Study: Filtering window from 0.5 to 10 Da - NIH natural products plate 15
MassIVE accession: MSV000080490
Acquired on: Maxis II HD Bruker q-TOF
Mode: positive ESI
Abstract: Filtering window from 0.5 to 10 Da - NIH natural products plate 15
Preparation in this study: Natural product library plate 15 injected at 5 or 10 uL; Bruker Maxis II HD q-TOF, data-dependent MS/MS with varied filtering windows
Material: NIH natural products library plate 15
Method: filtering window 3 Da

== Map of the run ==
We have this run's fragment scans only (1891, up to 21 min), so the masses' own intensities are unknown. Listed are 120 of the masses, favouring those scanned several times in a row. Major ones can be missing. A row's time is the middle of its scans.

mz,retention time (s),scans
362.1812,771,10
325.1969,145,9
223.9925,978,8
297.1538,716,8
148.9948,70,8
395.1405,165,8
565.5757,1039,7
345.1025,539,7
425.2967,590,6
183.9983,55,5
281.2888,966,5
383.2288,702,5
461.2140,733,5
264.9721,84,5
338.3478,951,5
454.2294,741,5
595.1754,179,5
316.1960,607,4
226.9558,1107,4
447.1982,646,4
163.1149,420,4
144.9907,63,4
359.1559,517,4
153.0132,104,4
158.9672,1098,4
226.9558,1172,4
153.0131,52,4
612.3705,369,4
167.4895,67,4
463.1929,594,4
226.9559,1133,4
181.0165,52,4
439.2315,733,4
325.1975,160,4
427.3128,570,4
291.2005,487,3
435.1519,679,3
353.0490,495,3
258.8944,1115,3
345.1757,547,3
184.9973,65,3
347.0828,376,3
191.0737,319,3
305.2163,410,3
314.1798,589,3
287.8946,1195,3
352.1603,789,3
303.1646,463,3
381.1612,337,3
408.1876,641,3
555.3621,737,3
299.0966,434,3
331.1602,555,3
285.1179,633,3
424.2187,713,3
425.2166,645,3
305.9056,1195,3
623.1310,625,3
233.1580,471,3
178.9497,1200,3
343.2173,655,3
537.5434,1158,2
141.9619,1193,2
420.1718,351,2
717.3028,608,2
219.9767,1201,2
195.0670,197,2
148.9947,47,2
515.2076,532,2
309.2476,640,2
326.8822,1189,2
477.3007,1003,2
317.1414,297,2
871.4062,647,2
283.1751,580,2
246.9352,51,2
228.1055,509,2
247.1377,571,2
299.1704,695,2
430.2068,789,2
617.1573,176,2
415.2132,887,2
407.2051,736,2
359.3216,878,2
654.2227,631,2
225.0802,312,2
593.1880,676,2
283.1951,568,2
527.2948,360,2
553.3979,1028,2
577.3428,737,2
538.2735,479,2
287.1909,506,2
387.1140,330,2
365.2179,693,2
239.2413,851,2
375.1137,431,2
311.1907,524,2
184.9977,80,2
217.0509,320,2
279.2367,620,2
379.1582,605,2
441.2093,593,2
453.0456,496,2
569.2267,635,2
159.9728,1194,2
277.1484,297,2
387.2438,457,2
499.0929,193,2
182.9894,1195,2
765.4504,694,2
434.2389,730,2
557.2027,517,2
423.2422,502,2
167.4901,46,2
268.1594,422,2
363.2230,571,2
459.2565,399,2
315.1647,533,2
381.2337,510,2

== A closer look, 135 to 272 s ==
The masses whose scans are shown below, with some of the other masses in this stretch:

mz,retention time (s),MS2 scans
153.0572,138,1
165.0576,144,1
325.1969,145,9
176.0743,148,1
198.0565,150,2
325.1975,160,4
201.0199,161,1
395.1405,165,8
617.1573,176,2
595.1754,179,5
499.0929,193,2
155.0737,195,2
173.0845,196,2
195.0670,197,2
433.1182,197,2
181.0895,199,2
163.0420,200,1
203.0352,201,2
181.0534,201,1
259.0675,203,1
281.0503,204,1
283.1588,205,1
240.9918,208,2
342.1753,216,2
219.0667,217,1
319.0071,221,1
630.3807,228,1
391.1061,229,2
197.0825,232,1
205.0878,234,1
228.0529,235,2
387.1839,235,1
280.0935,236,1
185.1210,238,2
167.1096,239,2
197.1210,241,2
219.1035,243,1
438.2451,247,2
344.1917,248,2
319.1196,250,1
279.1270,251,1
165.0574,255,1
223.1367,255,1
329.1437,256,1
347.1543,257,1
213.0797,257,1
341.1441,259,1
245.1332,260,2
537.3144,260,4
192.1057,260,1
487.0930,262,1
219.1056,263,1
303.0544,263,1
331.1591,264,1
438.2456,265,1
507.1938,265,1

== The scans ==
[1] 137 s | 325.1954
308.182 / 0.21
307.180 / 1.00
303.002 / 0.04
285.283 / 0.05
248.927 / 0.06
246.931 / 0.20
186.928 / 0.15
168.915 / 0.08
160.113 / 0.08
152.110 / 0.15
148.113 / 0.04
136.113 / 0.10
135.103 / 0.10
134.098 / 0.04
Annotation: Peaks explained: 307.180 C20H23N2O+, 160.113 C11H14N+, 148.113 C10H14N+, 136.113 C9H14N+, 134.098 C9H12N+. Ion formula C20H25N2O2+; adduct and structure open. (p = 1.00)

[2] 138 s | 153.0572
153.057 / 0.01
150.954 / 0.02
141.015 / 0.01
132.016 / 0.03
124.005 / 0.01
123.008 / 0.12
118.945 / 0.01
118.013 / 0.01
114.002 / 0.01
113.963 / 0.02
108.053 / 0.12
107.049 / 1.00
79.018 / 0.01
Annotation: Ion formula probably C8H9O3+. (p = 0.72).
Possible structures for C8H8O3 [M+H]+ (probability):
  Phenoxyacetic acid, O=C(O)COc1ccccc1: 5%
  4-hydroxyphenylacetic acid, O=C(O)Cc1ccc(O)cc1: 5%
  3-Hydroxyphenylacetic acid, O=C(O)Cc1cccc(O)c1: 3%
  something else: 87%

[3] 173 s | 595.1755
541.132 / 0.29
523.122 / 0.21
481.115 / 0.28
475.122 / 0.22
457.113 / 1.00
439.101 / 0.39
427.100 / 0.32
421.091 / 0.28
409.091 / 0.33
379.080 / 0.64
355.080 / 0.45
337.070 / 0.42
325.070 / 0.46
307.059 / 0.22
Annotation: Fragments: 457.113 C23H21O10+, 355.080 C19H15O7+, 325.070 C18H13O6+. Ion formula C27H31O15+; adduct and structure open. (p = 1.00)

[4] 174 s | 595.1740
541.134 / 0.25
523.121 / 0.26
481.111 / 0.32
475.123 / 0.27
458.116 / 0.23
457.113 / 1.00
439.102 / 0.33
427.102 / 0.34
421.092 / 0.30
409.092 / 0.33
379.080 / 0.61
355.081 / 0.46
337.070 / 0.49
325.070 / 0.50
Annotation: Ion formula C27H31O15+; adduct and structure open. (p = 1.00)

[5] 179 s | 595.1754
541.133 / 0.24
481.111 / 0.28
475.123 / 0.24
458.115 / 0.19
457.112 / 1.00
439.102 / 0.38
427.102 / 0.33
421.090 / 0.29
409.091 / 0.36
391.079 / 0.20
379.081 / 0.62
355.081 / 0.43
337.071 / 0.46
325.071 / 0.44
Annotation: Fragment formulas: 481.111 C25H21O10+, 457.112 C23H21O10+, 427.102 C22H19O9+, 355.081 C19H15O7+, 337.071 C19H13O6+, 325.071 C18H13O6+. Ion formula C27H31O15+; adduct and structure open. (p = 1.00)

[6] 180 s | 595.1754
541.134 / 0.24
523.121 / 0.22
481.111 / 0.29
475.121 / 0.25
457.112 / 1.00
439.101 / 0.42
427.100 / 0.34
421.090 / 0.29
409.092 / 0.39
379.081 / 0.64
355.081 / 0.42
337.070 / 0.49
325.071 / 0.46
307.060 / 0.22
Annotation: Peaks explained: 481.111 C25H21O10+, 457.112 C23H21O10+, 427.100 C22H19O9+, 355.081 C19H15O7+, 337.070 C19H13O6+, 325.071 C18H13O6+. Ion formula C27H31O15+; adduct and structure open. (p = 1.00)

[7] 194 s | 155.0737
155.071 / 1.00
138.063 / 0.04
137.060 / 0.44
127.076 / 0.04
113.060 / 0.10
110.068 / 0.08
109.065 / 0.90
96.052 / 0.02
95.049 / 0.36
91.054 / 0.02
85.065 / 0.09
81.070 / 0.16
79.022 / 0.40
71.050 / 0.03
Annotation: Fragment formulas: 137.060 C8H9O2+, 109.065 C7H9O+, 95.049 C6H7O+, 81.070 C6H9+. Likely formula C8H10O3 ([M+H]+, ion C8H11O3+). (p = 0.78)

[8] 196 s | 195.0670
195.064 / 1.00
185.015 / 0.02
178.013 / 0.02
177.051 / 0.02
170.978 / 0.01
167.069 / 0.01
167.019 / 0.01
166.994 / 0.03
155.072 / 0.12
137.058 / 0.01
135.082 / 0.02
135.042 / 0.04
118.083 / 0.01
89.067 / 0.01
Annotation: Ion formula probably C10H11O4+.

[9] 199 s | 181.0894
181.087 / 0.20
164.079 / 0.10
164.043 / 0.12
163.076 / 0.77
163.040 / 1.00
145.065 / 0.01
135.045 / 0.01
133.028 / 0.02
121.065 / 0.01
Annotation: Likely formula C10H12O3 ([M+H]+, ion C10H13O3+). Some main peaks are unassigned, so the spectrum may be mixed.

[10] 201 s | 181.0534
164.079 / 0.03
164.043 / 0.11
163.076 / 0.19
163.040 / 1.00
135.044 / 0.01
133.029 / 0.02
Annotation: Probably not a sample metabolite as such: calcium adduct ion, CaC6H11N3O+. (p = 0.68)

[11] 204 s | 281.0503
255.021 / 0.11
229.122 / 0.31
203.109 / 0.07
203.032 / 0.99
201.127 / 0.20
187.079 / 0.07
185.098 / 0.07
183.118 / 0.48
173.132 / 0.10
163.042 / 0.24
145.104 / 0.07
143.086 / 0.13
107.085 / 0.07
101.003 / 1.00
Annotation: Probably not a sample metabolite as such: calcium adduct ion, CaC9H18O5Cl+. (p = 0.51)

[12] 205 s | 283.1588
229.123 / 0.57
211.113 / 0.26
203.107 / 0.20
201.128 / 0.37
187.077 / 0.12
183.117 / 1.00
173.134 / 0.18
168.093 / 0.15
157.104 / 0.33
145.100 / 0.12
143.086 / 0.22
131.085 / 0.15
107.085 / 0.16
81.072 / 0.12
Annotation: Tentative formulas, best first: C14H24N2O2P+, score 0.16. Small ions: 173.134 C13H17+.

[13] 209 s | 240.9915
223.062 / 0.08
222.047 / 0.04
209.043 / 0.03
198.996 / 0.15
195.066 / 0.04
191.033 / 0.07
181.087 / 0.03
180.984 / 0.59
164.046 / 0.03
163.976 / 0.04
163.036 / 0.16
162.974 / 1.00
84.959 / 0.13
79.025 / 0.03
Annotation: Likely inorganic or metal-containing ion. (p = 0.80)

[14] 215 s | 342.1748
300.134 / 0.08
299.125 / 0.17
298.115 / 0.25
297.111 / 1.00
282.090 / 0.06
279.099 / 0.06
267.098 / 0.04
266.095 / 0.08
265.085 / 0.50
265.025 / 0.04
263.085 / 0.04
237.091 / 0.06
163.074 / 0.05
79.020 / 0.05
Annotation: Assigned ions: 297.111 C18H17O4+, 265.085 C17H13O3+, 237.091 C16H13O2+. Ion formula C20H24NO4+; adduct and structure open. (p = 1.00).
Possible structures for C20H24NO4 [M]+ (probability):
  COc1cc2c(cc1O)C1Cc3ccc(OC)c(O)c3C(C2)[N+]1(C)C (in silico): 13%
  COc1cc2c3c(c1O)-c1c(ccc(O)c1OC)CC3[N+](C)(C)CC2: 4%
  COc1cc2c(cc1O)C1Cc3cc(OC)c(O)cc3C(C2)[N+]1(C)C (in silico): 3%
  something else: 80%

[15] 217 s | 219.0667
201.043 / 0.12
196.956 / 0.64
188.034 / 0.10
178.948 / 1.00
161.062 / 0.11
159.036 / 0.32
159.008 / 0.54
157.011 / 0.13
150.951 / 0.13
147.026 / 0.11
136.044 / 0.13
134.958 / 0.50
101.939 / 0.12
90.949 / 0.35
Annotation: No annotation.

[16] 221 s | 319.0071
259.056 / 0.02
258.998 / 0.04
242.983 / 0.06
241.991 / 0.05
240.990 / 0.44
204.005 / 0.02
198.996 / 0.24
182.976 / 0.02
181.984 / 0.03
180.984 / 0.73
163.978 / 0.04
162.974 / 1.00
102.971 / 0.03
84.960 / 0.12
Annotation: Likely inorganic or metal-containing ion. (p = 0.80)

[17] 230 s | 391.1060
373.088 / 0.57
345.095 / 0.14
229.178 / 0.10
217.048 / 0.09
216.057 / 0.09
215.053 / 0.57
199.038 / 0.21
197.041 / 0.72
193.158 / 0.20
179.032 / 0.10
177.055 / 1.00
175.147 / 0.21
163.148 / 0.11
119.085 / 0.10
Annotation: Fragments: 215.053 C7H12NaO6+, 197.041 C7H10NaO5+, 177.055 C10H9O3+. Likely formula C17H20O9 ([M+Na]+, ion C17H20NaO9+). (p = 0.91). Likely class: Organooxygen compounds.
Possible structures for C17H20O9 [M+Na]+ (probability):
  COc1ccc(C=CC(=O)OC2C(O)CC(O)(C(=O)O)CC2O)cc1O: 21%
  Methyl chlorogenate, COC(=O)C1(O)CC(O)C(O)C(OC(=O)C=Cc2ccc(O)c(O)c2)C1: 13%
  COc1ccc(C=CC(=O)OC2CC(O)(C(=O)O)CC(O)C2O)cc1O: 11%
  something else: 55%

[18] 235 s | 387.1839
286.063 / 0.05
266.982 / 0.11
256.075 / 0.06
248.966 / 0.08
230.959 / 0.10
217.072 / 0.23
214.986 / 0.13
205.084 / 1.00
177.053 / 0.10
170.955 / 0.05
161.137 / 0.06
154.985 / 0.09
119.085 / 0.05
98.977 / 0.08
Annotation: Fragments: 217.072 C9H13O6+, 119.085 C9H11+. Ion formula probably C22H27O6+. Some main peaks are unassigned, so the spectrum may be mixed.

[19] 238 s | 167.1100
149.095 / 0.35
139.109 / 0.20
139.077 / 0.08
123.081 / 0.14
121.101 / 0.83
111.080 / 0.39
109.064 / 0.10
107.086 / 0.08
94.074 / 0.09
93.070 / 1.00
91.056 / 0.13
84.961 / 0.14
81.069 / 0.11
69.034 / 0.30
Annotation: Fragments: 121.101 C9H13+, 111.080 C7H11O+, 93.070 C7H9+. Ion formula C10H15O2+; adduct and structure open. (p = 0.92)

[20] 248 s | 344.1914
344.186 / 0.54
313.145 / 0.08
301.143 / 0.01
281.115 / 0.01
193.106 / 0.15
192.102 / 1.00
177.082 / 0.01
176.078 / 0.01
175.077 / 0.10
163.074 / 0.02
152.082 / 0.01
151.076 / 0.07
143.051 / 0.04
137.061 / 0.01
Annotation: Fragments: 192.102 C11H14NO2+, 175.077 C11H11O2+. Ion formula probably C20H26NO4+. (p = 0.80)

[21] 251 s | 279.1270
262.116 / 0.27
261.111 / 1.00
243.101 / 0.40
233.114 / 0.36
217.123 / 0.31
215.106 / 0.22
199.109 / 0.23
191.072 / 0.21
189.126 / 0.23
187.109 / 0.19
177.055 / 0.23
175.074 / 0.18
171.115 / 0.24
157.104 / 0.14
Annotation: Unassigned.

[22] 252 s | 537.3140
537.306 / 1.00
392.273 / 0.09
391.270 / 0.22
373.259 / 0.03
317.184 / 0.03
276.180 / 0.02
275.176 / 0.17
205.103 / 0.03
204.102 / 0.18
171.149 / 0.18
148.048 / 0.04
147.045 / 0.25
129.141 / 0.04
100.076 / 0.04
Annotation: Fragment formulas: 391.270 C21H35N4O3+, 204.102 C12H14NO2+, 147.045 C9H7O2+. Likely formula C30H40N4O5 ([M+H]+, ion C30H41N4O5+). (p = 0.97)

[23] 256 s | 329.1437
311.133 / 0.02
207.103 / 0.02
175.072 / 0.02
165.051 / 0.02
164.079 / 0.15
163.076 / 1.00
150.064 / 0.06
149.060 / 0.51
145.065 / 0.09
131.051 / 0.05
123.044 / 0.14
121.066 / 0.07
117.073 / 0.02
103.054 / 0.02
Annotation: Fragment formulas: 163.076 C10H11O2+, 149.060 C9H9O2+, 145.065 C10H9O+, 123.044 C7H7O2+. Ion formula C19H21O5+; adduct and structure open. (p = 1.00).
Possible structures (probability):
  1,7-bis(3,4-dihydroxyphenyl)-6-hydroxyheptan-3-one, O=C(CCc1ccc(O)c(O)c1)CCC(O)Cc1ccc(O)c(O)c1 as [M+H-H2O]+: 29%
  Hirsutanonol, O=C(CCc1ccc(O)c(O)c1)CC(O)CCc1ccc(O)c(O)c1 as [M+H-H2O]+: 10%
  hirsutanone, O=C(C=CCCc1ccc(O)c(O)c1)CCc1ccc(O)c(O)c1 as [M+H]+: 5%
  something else: 56%

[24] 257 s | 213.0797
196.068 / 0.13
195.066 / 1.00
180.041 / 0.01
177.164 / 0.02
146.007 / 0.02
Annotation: Tentative formulas, best first: C11H9N4O+, score 0.70. If right, neutral C11H8N4O, [M+H]+.

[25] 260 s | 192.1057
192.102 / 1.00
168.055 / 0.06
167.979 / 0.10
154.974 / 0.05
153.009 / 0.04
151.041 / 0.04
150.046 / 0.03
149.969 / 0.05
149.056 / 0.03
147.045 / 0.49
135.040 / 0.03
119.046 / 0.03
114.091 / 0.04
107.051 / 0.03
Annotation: Probably not a sample metabolite as such: aluminium adduct ion, AlC7H16N3Na+. This scan alone may not settle the call. (p = 0.79)

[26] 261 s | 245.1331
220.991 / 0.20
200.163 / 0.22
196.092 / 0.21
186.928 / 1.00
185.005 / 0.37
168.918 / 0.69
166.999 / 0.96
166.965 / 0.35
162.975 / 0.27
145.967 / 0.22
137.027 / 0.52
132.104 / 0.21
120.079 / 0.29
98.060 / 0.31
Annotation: No annotation.

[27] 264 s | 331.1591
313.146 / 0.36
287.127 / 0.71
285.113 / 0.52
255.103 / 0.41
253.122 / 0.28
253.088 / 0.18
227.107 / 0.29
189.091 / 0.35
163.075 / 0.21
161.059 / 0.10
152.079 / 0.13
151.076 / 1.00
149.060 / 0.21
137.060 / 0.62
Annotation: Peaks explained: 287.127 C17H19O4+, 285.113 C17H17O4+, 151.076 C9H11O2+, 137.060 C8H9O2+. Likely formula C19H22O5 ([M+H]+, ion C19H23O5+). (p = 0.85)

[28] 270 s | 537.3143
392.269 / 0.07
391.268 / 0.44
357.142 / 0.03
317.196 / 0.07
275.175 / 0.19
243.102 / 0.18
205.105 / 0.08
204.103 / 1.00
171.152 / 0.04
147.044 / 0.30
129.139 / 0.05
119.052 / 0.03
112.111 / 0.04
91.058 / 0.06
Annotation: Fragments: 275.175 C16H23N2O2+, 204.103 C12H14NO2+, 147.044 C9H7O2+. Likely formula C30H40N4O5 ([M+H]+, ion C30H41N4O5+). (p = 0.95)

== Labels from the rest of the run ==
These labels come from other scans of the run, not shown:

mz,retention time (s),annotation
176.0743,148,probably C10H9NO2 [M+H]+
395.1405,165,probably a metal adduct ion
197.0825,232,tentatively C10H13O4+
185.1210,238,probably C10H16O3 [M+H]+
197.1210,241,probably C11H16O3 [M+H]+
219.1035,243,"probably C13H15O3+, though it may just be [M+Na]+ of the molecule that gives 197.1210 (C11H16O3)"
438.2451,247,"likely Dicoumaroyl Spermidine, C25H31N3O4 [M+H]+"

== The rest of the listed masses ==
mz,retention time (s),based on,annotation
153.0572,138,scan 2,tentatively C8H9O3+
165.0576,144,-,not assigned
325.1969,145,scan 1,C20H25N2O2+
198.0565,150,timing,probably [M+Na]+ of the molecule that gives 176.0743 (C10H9NO2)
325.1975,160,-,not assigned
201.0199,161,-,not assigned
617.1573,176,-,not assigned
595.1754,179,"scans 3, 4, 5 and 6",C27H31O15+
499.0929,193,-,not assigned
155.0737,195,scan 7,probably C8H10O3 [M+H]+
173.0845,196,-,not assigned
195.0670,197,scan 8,tentatively C10H11O4+
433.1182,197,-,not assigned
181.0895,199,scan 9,probably C10H12O3 [M+H]+ (the spectrum may be mixed)
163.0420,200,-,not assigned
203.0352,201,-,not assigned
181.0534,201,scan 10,probably a calcium adduct ion
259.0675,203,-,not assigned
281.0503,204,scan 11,probably a calcium adduct ion
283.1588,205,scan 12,not assigned
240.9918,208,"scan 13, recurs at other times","probably an inorganic or metal-containing ion (perhaps background, or a peak's tail)"
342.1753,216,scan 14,C20H24NO4+
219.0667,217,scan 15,not assigned
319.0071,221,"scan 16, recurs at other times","probably an inorganic or metal-containing ion (perhaps background, or a peak's tail)"
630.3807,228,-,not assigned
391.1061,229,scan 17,probably C17H20O9 [M+Na]+
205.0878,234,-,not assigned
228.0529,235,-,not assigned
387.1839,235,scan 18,tentatively C22H27O6+ (the spectrum may be mixed)
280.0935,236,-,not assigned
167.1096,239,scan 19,C10H15O2+
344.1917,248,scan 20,tentatively C20H26NO4+
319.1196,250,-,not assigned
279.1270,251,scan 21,not assigned
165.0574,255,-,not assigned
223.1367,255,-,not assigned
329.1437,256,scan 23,C19H21O5+
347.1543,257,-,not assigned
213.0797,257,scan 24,not assigned
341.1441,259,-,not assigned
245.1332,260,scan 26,not assigned
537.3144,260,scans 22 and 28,probably C30H40N4O5 [M+H]+
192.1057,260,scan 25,probably an aluminium adduct ion
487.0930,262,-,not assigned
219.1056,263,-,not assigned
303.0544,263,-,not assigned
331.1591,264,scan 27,probably C19H22O5 [M+H]+
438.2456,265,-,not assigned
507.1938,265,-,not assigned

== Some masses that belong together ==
- At 148 s, 2 masses probably come from one molecule, C10H9NO2: 176.0743 [M+H]+ and 198.0565 [M+Na]+.